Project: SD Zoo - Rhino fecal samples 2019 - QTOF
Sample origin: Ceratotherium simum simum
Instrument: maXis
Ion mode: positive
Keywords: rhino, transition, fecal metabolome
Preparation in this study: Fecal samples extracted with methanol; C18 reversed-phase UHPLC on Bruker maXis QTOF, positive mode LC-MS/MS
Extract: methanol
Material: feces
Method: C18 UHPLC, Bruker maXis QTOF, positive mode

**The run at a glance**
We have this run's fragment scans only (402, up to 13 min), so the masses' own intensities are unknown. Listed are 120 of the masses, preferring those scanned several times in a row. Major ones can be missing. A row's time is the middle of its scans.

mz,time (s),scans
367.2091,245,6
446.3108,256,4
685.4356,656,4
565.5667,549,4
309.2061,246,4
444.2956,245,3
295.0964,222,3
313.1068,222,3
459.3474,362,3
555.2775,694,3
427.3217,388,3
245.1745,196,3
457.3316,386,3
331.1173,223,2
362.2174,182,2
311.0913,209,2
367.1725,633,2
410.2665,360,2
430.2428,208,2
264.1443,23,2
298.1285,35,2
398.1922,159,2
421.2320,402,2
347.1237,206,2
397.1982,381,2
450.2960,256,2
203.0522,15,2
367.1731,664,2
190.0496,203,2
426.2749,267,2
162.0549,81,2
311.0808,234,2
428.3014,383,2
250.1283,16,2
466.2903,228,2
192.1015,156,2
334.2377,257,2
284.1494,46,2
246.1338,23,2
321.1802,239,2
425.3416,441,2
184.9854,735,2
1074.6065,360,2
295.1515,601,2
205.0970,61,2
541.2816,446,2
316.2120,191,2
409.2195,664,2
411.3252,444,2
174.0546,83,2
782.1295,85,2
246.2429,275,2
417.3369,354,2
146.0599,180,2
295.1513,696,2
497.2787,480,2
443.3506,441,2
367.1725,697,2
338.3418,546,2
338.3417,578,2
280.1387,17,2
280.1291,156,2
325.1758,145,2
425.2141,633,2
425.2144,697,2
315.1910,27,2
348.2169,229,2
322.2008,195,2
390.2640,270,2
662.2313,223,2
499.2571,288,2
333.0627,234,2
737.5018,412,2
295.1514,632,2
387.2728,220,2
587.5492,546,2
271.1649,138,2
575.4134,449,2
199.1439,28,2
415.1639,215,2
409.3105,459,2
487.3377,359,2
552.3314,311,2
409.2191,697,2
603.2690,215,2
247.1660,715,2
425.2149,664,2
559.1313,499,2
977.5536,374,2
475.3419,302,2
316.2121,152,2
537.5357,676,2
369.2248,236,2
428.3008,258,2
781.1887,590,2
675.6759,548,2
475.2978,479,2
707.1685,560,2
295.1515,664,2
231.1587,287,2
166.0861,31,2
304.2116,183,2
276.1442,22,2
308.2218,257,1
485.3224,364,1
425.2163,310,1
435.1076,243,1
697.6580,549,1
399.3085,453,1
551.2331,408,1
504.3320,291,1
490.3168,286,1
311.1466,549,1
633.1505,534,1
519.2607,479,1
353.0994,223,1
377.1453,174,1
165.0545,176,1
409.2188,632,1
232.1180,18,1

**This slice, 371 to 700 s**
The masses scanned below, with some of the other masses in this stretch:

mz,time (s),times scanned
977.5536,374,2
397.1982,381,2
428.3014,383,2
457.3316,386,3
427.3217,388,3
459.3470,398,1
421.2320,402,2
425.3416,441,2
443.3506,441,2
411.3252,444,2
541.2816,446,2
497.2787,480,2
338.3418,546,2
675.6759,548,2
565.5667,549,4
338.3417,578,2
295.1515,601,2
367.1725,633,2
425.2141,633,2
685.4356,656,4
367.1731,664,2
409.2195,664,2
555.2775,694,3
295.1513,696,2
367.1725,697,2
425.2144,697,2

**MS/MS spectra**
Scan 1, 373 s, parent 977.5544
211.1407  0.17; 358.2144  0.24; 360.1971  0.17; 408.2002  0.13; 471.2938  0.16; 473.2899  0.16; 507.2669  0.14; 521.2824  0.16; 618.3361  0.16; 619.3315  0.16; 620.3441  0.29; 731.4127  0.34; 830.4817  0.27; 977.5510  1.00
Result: Likely formula C51H76N8O9S ([M+H]+, ion C51H77N8O9S+). (p = 0.75). Class: Carboxylic acids and derivatives.
Structure candidates for C51H76N8O9S [M+H]+, most likely first: CCC(C)C1N=C(O)C(Cc2ccccc2)N=C(O)C(CC(C)C)N=C(O)C2CCCN2C(=O)C(Cc2ccccc2)N=C(O)C(C(C)C)N=C(O)C(CC(C)C)N=C(O)C(CC[S+](C)[O-])N=C1O 43% | Cyclolinopeptide E, CCC(C)C1NC(=O)C(Cc2ccccc2)NC(=O)C(C(C)CC)NC(=O)C2CCCN2C(=O)C(Cc2ccccc2)NC(=O)C(C(C)C)NC(=O)C(C(C)CC)NC(=O)C(CC[S+](C)[O-])NC1=O 9% | something else 48%

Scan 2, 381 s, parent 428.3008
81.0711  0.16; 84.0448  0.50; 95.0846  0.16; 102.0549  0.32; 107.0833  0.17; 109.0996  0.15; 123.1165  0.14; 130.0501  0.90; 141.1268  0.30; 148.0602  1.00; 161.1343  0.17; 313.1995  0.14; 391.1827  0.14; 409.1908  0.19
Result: Fragments: 148.0602 C5H10NO4+, 130.0501 C5H8NO3+, 84.0448 C4H6NO+. Likely formula C23H41NO6 ([M+H]+, ion C23H42NO6+). (p = 0.89) Class: Carboxylic acids and derivatives.

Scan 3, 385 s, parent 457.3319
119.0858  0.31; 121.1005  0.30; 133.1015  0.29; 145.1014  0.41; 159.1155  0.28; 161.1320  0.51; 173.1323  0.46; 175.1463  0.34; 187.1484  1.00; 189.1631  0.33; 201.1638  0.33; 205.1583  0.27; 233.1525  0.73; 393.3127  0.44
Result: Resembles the [M+H]+ spectrum of Maslinic acid (CC1(C)CCC2(C(=O)O)CCC3(C)C(=CCC4C5(C)CC(O)C(O)C(C)(C)C5CCC43C)C2C1, m/z 473.3625); the precursor differs by -CH4. Formula C29H44O4, [M+H]+. Treat the relationship as a lead only.

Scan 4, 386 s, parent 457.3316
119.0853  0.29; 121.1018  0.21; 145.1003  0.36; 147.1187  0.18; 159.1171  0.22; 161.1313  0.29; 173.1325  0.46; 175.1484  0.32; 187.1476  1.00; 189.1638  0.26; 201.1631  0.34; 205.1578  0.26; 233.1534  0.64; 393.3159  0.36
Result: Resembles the [M+H]+ spectrum of Maslinic acid (CC1(C)CCC2(C(=O)O)CCC3(C)C(=CCC4C5(C)CC(O)C(O)C(C)(C)C5CCC43C)C2C1, m/z 473.3625); the precursor differs by -CH4. Ion C29H45O4+, neutral C29H44O4. The scaffold is a hypothesis.

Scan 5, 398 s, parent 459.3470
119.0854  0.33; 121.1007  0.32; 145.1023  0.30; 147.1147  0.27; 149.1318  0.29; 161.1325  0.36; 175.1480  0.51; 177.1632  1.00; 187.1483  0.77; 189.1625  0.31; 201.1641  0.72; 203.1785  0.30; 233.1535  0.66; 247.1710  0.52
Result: Likely formula C29H46O4 ([M+H]+, ion C29H47O4+). (p = 0.97) Class: Prenol lipids.

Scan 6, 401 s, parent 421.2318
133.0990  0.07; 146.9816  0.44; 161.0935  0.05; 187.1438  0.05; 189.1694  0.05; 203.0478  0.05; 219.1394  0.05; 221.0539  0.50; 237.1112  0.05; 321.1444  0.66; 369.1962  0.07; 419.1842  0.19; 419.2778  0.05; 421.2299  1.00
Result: Assigned ions: 321.1444 C12H27NaO6P+, 221.0539 C6H15NaO5P+, 146.9816 C2H5NaO4P+. Likely formula C18H39O7P ([M+Na]+, ion C18H39NaO7P+). (p = 0.96). Class: Organic phosphoric acids and derivatives.
Structure candidates for C18H39O7P [M+Na]+, most likely first: Tri(butoxyethyl)phosphate, CCCCOCCOP(=O)(OCCOCCCC)OCCOCCCC 17% | something else 83%

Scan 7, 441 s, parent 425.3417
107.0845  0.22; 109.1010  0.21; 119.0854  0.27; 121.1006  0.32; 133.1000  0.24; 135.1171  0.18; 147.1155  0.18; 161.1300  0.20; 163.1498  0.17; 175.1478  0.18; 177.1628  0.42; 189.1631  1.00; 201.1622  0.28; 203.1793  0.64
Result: Fragments: 203.1793 C15H23+, 189.1631 C14H21+, 177.1628 C13H21+. Composition C29H45O2+; not identified further. (p = 1.00) Class: Prenol lipids.

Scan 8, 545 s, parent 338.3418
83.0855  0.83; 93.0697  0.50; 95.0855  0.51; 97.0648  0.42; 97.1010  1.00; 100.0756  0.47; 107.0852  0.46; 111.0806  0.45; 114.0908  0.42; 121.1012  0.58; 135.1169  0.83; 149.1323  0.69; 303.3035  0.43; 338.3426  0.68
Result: Fragments: 149.1323 C11H17+, 135.1169 C10H15+, 121.1012 C9H13+, 97.1010 C7H13+, 95.0855 C7H11+, 83.0855 C6H11+. Composition C22H44NO+; not identified further. (p = 1.00)

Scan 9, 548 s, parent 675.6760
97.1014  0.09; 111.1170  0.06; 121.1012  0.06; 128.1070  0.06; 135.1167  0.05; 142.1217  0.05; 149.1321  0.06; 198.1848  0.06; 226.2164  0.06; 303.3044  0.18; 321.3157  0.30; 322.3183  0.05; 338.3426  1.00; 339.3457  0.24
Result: Fragments: 338.3426 C22H44NO+, 321.3157 C22H41O+, 303.3044 C22H39+, 97.1014 C7H13+. Composition C44H87N2O2+; not identified further. (p = 0.99) Class: Fatty Acyls.

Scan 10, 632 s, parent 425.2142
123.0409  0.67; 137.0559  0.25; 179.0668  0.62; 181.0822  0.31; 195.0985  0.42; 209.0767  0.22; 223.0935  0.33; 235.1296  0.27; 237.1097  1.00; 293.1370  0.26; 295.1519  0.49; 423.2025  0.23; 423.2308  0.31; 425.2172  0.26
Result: Peaks explained: 295.1519 C14H24NaO5+, 237.1097 C11H18NaO4+, 223.0935 C10H16NaO4+, 195.0985 C9H16NaO3+, 179.0668 C8H12NaO3+, 123.0409 C5H8NaO2+. Likely formula C20H34O8 ([M+Na]+, ion C20H34NaO8+). (p = 0.90)

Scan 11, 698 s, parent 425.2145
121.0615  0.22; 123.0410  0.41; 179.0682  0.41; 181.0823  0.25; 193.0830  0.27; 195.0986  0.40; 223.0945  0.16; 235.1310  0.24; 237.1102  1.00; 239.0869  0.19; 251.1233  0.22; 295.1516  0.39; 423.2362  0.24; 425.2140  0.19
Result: Peaks explained: 237.1102 C11H18NaO4+, 123.0410 C5H8NaO2+. Likely formula C20H34O8 ([M+Na]+, ion C20H34NaO8+). (p = 0.90)

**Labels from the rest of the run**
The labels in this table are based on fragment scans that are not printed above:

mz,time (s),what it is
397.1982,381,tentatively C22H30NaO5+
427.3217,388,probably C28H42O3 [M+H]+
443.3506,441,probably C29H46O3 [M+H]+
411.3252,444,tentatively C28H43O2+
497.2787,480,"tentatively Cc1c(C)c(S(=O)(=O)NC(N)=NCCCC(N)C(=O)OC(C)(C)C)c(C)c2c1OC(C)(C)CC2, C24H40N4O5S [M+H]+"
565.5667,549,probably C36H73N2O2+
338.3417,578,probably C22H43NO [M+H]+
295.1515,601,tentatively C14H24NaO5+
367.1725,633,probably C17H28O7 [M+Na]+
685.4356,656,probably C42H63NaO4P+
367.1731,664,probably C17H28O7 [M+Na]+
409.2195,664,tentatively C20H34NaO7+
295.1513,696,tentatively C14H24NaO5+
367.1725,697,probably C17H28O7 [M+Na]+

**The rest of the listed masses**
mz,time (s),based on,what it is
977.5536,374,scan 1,probably C51H76N8O9S [M+H]+
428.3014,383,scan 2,probably C23H41NO6 [M+H]+
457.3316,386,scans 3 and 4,probably C29H44O4 [M+H]+
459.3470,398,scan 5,probably C29H46O4 [M+H]+
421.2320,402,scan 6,probably C18H39O7P [M+Na]+
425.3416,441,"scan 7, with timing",probably [M+H-H2O]+ of the molecule that gives 443.3506 (C29H46O3)
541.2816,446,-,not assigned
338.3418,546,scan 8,C22H44NO+
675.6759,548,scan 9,C44H87N2O2+
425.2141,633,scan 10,probably C20H34O8 [M+Na]+
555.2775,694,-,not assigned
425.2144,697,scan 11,probably C20H34O8 [M+Na]+

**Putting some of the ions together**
- At 441 s, 2 masses probably come from one molecule, C29H46O3: 443.3506 [M+H]+ and 425.3416 [M+H-H2O]+.